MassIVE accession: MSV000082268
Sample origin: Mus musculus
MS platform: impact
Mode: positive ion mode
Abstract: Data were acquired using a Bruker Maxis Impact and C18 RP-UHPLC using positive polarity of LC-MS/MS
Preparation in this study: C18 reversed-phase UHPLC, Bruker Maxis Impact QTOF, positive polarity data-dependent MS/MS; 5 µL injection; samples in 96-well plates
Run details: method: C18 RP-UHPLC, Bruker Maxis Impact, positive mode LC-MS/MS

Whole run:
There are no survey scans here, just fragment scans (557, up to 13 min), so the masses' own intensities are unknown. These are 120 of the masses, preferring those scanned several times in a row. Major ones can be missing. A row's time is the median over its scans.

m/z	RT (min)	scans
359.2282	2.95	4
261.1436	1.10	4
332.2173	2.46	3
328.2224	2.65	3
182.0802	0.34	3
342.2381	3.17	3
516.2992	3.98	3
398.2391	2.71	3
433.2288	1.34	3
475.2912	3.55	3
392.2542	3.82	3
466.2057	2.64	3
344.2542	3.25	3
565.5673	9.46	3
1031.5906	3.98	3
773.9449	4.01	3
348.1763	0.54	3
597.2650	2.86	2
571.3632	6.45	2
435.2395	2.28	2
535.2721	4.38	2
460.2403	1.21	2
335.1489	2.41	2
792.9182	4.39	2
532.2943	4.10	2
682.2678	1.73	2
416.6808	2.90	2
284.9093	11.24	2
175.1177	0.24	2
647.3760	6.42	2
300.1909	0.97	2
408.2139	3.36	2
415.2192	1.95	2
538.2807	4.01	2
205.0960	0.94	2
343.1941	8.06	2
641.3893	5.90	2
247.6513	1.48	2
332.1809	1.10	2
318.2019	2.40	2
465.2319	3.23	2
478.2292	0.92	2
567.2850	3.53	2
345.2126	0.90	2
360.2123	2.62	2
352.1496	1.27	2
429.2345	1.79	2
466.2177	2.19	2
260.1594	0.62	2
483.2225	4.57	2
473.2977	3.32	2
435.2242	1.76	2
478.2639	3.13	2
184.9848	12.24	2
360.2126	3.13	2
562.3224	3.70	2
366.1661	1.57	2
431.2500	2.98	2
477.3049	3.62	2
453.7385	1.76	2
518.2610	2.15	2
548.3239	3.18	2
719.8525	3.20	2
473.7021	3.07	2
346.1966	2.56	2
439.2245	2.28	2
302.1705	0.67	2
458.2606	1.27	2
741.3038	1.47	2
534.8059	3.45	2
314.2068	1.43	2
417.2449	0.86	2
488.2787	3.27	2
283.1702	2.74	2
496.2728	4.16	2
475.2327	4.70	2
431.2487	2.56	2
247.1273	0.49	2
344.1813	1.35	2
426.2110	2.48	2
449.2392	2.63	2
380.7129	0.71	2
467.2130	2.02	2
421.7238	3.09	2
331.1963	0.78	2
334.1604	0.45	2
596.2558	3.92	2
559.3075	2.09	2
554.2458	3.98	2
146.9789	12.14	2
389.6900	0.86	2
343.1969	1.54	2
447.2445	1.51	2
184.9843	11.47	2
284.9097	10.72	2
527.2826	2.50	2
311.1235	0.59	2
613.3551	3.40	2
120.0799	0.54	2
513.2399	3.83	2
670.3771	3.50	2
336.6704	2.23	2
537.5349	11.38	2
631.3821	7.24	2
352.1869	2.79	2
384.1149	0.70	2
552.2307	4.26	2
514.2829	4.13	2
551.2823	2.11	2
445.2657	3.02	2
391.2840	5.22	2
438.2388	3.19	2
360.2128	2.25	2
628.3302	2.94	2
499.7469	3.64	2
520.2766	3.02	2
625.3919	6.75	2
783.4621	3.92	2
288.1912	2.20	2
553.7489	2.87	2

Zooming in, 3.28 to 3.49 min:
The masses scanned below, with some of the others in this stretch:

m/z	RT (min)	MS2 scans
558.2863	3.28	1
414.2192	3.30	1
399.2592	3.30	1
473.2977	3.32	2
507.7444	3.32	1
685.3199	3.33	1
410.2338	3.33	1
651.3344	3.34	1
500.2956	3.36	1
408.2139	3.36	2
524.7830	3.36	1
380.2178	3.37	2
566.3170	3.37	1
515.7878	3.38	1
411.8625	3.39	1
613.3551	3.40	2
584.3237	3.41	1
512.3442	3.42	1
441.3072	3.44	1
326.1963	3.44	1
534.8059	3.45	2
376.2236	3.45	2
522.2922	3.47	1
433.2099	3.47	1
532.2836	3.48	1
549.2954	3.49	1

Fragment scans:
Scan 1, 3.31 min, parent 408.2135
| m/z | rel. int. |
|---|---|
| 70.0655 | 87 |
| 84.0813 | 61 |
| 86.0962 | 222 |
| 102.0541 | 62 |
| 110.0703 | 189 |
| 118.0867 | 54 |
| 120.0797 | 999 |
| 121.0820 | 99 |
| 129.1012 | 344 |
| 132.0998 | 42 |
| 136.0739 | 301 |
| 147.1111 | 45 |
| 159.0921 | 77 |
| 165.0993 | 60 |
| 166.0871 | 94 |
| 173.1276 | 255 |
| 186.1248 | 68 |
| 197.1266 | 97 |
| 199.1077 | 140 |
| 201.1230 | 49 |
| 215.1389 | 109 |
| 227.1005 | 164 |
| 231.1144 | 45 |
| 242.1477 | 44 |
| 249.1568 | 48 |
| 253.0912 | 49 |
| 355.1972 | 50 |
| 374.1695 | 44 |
Ion C20H30N3O6+, likely [M+H]+ of C20H29N3O6; structure open.
Annotated peaks: 374.1695: C19H24N3O5+; 249.1568: C14H21N2O2+; 242.1477: C11H20N3O3+; 231.1144: C18H15+; 227.1005: C10H15N2O4+; 201.1230: C9H17N2O3+; 197.1266: C10H17N2O2+; 173.1276: C8H17N2O2+; 147.1111: C6H15N2O2+; 136.0739: C8H10NO+; 129.1012: C6H13N2O+; 110.0703: C5H8N3+; 102.0541: C4H8NO2+; 86.0962: C5H12N+; 70.0655: C4H8N+

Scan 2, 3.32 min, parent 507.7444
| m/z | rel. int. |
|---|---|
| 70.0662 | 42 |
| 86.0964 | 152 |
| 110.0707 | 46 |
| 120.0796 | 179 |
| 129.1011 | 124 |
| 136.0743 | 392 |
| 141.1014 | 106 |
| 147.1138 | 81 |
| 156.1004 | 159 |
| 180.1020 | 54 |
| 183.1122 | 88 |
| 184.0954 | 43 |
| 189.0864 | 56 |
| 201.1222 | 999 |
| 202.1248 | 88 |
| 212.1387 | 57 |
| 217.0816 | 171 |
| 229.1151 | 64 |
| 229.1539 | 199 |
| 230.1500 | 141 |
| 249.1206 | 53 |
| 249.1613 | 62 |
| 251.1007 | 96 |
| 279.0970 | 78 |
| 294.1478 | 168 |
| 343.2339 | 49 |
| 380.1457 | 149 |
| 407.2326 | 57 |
Small ions: 141.1014 C7H13N2O+, 86.0964 C5H12N+.

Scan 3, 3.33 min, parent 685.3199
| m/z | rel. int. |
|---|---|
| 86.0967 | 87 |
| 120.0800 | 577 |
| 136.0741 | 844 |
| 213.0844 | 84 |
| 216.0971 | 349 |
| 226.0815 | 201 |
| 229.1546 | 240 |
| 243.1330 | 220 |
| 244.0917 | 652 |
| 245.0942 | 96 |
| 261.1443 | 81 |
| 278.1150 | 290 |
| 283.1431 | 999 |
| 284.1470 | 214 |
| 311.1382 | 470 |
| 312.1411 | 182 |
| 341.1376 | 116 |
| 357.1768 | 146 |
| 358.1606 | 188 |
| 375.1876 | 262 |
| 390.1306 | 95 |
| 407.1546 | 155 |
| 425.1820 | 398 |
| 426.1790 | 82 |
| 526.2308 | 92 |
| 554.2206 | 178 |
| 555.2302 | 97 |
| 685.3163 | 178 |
Small ions: 86.0967 C5H12N+.

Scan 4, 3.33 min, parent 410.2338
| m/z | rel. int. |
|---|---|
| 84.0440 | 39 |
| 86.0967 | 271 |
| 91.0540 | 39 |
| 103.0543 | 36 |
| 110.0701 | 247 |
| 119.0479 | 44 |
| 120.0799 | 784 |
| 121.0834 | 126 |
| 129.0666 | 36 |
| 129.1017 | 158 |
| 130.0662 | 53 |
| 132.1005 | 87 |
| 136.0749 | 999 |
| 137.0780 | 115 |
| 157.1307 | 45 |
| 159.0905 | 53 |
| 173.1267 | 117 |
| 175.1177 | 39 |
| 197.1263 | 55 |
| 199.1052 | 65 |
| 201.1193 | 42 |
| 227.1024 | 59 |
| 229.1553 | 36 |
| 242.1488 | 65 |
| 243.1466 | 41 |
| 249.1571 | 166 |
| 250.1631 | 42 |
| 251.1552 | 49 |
Small ions: 159.0905 C10H11N2+, 136.0749 C8H10NO+, 129.1017 C6H13N2O+, 110.0701 C5H8N3+, 86.0967 C5H12N+.

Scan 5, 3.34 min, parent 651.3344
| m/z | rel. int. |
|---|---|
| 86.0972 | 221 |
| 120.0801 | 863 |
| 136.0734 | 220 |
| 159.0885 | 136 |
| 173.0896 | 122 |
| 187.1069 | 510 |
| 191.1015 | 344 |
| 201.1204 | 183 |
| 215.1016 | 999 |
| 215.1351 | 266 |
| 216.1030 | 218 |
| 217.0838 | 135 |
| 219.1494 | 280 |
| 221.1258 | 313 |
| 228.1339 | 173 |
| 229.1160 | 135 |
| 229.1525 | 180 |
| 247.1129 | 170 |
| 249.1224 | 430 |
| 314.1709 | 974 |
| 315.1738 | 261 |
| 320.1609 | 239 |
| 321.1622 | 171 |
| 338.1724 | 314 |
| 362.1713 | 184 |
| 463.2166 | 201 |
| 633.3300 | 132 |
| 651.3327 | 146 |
No confident match or formula.

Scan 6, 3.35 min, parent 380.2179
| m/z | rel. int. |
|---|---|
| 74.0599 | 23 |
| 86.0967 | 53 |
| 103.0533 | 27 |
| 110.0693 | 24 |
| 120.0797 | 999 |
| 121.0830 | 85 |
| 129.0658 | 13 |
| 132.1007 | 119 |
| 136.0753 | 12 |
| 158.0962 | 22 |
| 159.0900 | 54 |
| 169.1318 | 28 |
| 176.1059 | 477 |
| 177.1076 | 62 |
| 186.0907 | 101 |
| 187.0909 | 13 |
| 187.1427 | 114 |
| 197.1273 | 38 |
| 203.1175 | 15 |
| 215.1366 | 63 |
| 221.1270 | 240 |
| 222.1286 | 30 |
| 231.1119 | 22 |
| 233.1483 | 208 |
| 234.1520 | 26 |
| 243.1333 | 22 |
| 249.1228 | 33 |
[M+H]+ of C19H29N3O5; a weak lead is Phe-Leu-Thr, CC(C)CC(NC(=O)C(N)Cc1ccccc1)C(=O)NC(C(=O)O)C(C)O or something close to it.
Annotated peaks: 233.1483: C10H21N2O4+; 221.1270: C12H17N2O2+; 215.1366: C10H19N2O3+; 187.1427: C9H19N2O2+; 186.0907: C12H12NO+; 176.1059: C11H14NO+; 159.0900: C10H11N2+; 132.1007: C6H14NO2+; 86.0967: C5H12N+

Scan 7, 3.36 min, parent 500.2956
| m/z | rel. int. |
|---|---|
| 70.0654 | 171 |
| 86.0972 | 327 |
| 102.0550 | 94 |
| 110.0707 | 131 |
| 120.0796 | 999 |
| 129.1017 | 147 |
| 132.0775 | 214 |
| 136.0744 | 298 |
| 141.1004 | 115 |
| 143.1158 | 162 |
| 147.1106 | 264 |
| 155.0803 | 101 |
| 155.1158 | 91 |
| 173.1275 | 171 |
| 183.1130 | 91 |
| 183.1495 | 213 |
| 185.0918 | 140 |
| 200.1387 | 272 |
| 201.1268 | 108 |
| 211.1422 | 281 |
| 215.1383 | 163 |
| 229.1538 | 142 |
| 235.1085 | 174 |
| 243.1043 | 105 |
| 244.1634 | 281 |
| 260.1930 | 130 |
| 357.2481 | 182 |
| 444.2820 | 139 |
Small ions: 129.1017 C6H13N2O+, 102.0550 C4H8NO2+, 70.0654 C4H8N+.

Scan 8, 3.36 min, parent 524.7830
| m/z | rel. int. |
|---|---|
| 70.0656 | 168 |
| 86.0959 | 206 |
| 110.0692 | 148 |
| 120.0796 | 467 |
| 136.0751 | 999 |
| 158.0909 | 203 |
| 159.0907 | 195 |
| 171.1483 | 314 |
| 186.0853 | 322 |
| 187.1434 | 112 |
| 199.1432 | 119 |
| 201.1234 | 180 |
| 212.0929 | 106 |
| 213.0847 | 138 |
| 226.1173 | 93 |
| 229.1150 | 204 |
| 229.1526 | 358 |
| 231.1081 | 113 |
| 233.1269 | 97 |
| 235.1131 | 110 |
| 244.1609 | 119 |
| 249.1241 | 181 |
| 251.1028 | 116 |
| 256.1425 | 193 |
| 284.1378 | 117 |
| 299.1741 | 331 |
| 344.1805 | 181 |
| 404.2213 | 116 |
Small ions: 171.1483 C9H19N2O+, 159.0907 C10H11N2+, 158.0909 C6H12N3O2+, 136.0751 C8H10NO+, 86.0959 C5H12N+.

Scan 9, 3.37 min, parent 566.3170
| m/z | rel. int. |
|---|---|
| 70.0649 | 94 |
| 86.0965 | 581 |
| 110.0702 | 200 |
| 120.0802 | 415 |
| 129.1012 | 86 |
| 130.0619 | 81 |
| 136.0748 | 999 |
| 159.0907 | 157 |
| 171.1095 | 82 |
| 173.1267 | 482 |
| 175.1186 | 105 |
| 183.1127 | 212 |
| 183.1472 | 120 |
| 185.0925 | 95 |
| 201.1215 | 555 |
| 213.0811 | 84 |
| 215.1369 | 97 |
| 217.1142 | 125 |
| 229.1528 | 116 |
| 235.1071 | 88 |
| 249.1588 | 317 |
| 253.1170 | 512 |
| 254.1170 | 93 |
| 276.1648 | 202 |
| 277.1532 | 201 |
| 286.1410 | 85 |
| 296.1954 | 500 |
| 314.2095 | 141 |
Best ion formula, uncertain: C27H44N5O8+.
Candidates for C27H43N5O8 [M+H]+, with the chance of each: CC(C)CC(N)C(=O)NC(CO)C(=O)NC(CC(C)C)C(=O)NC(Cc1ccc(O)cc1)C(=O)NC(C)C(=O)O 20%; none of these 80%
Annotated peaks: 314.2095: C20H28NO2+; 296.1954: C15H26N3O3+; 286.1410: C17H20NO3+; 277.1532: C15H21N2O3+; 276.1648: C10H22N5O4+; 254.1170: C16H16NO2+; 253.1170: C12H17N2O4+; 249.1588: C14H21N2O2+; 235.1071: C12H15N2O3+; 229.1528: C11H21N2O3+; 215.1369: C10H19N2O3+; 213.0811: C4H13N4O6+; 201.1215: C9H17N2O3+; 183.1472: C10H19N2O+; 175.1186: C6H15N4O2+; 173.1267: C8H17N2O2+; 159.0907: C10H11N2+; 136.0748: C8H10NO+; 129.1012: C6H13N2O+; 110.0702: C5H8N3+; 86.0965: C5H12N+; 70.0649: C4H8N+

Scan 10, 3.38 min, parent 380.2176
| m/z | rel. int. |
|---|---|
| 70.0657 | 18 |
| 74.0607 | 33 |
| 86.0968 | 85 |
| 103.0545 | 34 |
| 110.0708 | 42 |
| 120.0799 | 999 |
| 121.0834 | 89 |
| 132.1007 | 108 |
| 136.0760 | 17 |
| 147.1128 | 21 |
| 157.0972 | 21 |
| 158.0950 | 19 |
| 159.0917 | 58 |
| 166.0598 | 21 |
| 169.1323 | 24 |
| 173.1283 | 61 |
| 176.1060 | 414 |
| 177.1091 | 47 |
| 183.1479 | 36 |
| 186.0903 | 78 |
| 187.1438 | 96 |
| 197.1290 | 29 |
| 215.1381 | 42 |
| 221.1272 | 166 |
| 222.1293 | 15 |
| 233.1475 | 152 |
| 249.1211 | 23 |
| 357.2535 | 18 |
[M+H]+ of C19H29N3O5; a weak lead is Phe-Leu-Thr, CC(C)CC(NC(=O)C(N)Cc1ccccc1)C(=O)NC(C(=O)O)C(C)O or something close to it.
Annotated peaks: 233.1475: C10H21N2O4+; 221.1272: C12H17N2O2+; 215.1381: C10H19N2O3+; 187.1438: C9H19N2O2+; 186.0903: C12H12NO+; 176.1060: C11H14NO+; 173.1283: C8H17N2O2+; 132.1007: C6H14NO2+; 110.0708: C5H8N3+; 86.0968: C5H12N+

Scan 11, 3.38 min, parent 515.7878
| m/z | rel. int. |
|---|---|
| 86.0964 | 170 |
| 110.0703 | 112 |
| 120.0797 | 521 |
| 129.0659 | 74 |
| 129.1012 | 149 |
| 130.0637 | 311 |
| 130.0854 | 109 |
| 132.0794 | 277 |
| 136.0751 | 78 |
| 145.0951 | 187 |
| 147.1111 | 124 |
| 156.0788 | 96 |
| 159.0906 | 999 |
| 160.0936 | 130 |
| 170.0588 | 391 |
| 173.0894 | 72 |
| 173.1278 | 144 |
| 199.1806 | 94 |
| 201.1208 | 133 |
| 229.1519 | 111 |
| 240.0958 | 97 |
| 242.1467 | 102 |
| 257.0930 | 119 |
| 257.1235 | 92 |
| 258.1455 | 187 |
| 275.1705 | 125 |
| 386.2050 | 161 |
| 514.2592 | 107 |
Small ions: 159.0906 C10H11N2+, 147.1111 C6H15N2O2+, 136.0751 C8H10NO+, 132.0794 C9H10N+, 130.0637 C9H8N+, 110.0703 C5H8N3+, 86.0964 C5H12N+.

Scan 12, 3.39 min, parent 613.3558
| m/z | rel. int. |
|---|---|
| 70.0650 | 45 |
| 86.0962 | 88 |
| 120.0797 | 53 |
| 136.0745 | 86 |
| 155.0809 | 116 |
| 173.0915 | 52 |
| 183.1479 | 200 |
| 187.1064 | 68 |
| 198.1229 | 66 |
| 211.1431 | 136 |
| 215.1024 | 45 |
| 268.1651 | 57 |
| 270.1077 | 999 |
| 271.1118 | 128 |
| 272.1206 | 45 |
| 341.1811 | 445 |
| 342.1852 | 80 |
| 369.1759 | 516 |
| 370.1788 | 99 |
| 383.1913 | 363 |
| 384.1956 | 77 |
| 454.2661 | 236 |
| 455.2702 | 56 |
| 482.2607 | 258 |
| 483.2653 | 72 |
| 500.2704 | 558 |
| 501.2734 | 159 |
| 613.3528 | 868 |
Best ion formula, uncertain: C28H49N6O9+.
Annotated peaks: 613.3528: C28H49N6O9+ precursor; 482.2607: C27H36N3O5+; 454.2661: C26H36N3O4+; 270.1077: C11H16N3O5+; 211.1431: C11H19N2O2+; 198.1229: C9H16N3O2+; 187.1064: C8H15N2O3+; 183.1479: C10H19N2O+; 173.0915: C7H13N2O3+; 155.0809: C7H11N2O2+; 136.0745: C8H10NO+; 86.0962: C5H12N+; 70.0650: C4H8N+

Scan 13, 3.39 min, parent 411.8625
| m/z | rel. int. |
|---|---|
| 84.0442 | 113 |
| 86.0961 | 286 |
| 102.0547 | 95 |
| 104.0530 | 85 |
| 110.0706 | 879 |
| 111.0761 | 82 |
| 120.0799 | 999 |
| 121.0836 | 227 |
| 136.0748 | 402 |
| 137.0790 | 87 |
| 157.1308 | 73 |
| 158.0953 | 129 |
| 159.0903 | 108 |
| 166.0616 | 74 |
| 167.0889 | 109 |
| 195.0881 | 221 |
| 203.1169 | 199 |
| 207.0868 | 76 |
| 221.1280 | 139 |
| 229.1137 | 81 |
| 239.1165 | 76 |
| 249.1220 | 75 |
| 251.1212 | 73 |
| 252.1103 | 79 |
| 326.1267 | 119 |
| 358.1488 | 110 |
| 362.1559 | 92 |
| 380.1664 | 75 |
Small ions: 159.0903 C10H11N2+, 158.0953 C11H12N+, 102.0547 C4H8NO2+, 86.0961 C5H12N+, 84.0442 C4H6NO+.

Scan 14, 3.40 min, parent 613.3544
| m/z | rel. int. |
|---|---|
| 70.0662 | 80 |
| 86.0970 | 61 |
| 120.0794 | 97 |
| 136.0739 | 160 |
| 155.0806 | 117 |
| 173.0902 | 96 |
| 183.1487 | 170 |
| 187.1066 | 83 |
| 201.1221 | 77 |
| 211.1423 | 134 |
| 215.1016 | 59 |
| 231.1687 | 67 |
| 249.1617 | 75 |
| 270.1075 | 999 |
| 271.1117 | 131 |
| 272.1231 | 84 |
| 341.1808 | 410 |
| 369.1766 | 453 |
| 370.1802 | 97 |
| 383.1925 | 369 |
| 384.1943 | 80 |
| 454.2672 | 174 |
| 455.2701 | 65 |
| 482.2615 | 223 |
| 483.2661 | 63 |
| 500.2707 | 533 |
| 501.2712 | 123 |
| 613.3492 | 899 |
Best ion formula, uncertain: C28H49N6O9+.
Annotated peaks: 613.3492: C28H49N6O9+ precursor; 482.2615: C27H36N3O5+; 454.2672: C26H36N3O4+; 383.1925: C19H29NO7+•; 369.1766: C18H27NO7+•; 341.1808: C15H25N4O5+; 272.1231: C11H18N3O5+; 270.1075: C11H16N3O5+; 249.1617: C19H21+; 231.1687: C11H23N2O3+; 211.1423: C11H19N2O2+; 201.1221: C9H17N2O3+; 187.1066: C8H15N2O3+; 183.1487: C10H19N2O+; 173.0902: C7H13N2O3+; 155.0806: C7H11N2O2+; 136.0739: C8H10NO+

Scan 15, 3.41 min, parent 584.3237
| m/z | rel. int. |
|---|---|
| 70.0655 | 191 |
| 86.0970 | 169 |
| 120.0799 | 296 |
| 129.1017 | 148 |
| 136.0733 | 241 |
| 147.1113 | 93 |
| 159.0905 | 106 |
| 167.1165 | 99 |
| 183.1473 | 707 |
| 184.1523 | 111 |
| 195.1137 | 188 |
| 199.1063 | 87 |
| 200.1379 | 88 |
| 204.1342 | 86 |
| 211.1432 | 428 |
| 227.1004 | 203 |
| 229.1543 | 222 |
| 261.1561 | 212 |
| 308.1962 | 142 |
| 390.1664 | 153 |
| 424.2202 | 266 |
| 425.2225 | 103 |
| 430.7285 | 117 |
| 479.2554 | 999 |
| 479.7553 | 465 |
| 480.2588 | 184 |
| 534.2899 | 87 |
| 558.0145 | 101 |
Small ions: 159.0905 C10H11N2+, 147.1113 C6H15N2O2+, 129.1017 C6H13N2O+, 70.0655 C4H8N+.

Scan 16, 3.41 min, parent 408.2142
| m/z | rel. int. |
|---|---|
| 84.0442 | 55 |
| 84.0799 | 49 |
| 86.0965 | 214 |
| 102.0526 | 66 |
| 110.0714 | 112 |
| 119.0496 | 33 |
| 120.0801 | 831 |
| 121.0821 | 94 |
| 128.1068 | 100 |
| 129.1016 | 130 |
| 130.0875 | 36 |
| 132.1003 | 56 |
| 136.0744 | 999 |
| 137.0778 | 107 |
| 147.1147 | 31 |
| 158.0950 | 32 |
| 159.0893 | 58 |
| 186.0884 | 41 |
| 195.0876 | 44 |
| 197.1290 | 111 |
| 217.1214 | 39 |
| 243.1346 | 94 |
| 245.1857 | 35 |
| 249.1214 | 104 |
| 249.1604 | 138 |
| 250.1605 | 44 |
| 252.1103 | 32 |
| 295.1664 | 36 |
Ion C20H30N3O6+, likely [M+H]+ of C20H29N3O6; structure open. Likely class: Polypeptides.
Candidates for C20H29N3O6 [M+H]+, with the chance of each: Glu-Leu-Phe, CC(C)CC(NC(=O)C(N)CCC(=O)O)C(=O)NC(Cc1ccccc1)C(=O)O 8%; Glu-Ile-Phe, CCC(C)C(NC(=O)C(N)CCC(=O)O)C(=O)NC(Cc1ccccc1)C(=O)O 3%; none of these 89%
Annotated peaks: 249.1214: C13H17N2O3+; 136.0744: C8H10NO+; 132.1003: C6H14NO2+; 129.1016: C6H13N2O+; 128.1068: C7H14NO+; 110.0714: C5H8N3+; 86.0965: C5H12N+; 84.0799: C5H10N+; 84.0442: C4H6NO+

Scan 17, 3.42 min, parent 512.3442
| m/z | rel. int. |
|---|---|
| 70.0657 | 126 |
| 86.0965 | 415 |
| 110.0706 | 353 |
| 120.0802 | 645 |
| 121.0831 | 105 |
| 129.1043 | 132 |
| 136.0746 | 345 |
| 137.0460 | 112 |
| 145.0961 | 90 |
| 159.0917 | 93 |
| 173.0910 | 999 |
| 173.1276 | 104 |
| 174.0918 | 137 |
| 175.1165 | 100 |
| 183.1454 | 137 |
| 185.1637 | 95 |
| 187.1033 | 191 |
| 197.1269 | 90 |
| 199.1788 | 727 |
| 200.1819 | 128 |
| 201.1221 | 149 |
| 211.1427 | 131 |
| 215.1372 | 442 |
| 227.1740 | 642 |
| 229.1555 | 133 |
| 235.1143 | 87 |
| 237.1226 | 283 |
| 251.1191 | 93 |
Small ions: 173.0910 C7H13N2O3+, 145.0961 C6H13N2O2+, 86.0965 C5H12N+.

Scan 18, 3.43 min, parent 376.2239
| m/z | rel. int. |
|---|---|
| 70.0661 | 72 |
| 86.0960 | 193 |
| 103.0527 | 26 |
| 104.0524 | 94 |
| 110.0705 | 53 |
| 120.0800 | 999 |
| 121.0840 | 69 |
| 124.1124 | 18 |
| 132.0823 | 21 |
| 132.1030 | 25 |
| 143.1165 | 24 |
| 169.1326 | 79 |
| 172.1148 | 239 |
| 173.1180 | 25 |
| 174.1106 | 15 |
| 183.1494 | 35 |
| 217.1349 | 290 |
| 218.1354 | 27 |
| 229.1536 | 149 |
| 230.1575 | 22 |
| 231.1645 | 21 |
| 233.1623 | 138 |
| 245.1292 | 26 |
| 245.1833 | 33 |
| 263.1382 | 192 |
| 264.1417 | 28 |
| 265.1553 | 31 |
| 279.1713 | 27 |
Best ion formula, uncertain: C17H34N3O4S+. This scan alone may not settle the call.
Annotated peaks: 233.1623: C14H21N2O+; 229.1536: C11H21N2O3+; 217.1349: C10H21N2OS+; 172.1148: C9H18NS+; 169.1326: C9H17N2O+; 110.0705: C5H8N3+; 104.0524: C4H10NS+; 86.0960: C5H12N+

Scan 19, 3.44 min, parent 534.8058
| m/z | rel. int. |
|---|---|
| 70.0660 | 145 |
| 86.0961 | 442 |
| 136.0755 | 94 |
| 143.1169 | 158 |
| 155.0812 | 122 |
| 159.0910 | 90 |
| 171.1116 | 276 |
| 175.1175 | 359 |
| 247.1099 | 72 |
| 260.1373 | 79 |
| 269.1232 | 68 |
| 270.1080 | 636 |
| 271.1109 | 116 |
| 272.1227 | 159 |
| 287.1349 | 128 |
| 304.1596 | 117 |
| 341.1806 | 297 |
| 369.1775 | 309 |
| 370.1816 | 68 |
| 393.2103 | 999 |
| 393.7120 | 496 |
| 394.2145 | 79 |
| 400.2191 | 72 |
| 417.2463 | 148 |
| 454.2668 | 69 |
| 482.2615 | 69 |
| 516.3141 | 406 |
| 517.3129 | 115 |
Small ions: 159.0910 C10H11N2+, 136.0755 C8H10NO+, 86.0961 C5H12N+.

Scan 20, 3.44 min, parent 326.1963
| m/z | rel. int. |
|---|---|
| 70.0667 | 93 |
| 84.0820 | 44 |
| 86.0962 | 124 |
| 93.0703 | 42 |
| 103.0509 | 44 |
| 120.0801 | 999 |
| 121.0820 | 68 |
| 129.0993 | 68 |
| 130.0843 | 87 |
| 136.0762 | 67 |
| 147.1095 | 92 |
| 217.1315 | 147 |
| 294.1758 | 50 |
Best ion formula, uncertain: C17H28NO5+. Another ion of the same compound would help confirm this.
Annotated peaks: 86.0962: C5H12N+

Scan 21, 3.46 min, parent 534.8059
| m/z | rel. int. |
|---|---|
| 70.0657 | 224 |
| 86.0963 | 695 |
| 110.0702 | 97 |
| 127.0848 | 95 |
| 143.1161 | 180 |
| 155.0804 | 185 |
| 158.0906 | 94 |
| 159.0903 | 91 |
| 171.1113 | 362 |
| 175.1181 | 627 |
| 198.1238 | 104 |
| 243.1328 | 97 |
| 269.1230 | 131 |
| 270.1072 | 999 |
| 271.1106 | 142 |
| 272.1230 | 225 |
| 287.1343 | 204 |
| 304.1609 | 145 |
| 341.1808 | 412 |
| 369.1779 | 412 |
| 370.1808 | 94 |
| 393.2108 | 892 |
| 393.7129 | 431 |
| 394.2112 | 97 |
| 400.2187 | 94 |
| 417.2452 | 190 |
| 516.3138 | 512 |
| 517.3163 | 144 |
Small ions: 159.0903 C10H11N2+, 158.0906 C6H12N3O2+, 110.0702 C5H8N3+, 86.0963 C5H12N+.

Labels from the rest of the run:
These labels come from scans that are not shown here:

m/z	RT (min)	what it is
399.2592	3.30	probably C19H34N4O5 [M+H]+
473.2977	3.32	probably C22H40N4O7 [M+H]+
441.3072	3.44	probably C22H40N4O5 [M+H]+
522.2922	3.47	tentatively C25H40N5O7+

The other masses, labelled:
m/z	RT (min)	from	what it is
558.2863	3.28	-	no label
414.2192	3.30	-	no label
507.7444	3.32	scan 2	no label
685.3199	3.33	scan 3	no label
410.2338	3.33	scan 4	no label
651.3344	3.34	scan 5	no label
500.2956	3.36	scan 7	no label
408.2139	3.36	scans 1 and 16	probably C20H29N3O6 [M+H]+
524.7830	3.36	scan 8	no label
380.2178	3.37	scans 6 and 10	tentatively Phe-Leu-Thr or an isomer, C19H29N3O5 [M+H]+
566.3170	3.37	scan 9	tentatively C27H44N5O8+
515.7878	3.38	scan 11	no label
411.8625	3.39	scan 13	no label
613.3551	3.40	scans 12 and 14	tentatively C28H49N6O9+
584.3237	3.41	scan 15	no label
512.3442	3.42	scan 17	no label
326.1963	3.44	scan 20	tentatively C17H28NO5+
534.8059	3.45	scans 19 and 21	no label
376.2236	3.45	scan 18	tentatively C17H34N3O4S+
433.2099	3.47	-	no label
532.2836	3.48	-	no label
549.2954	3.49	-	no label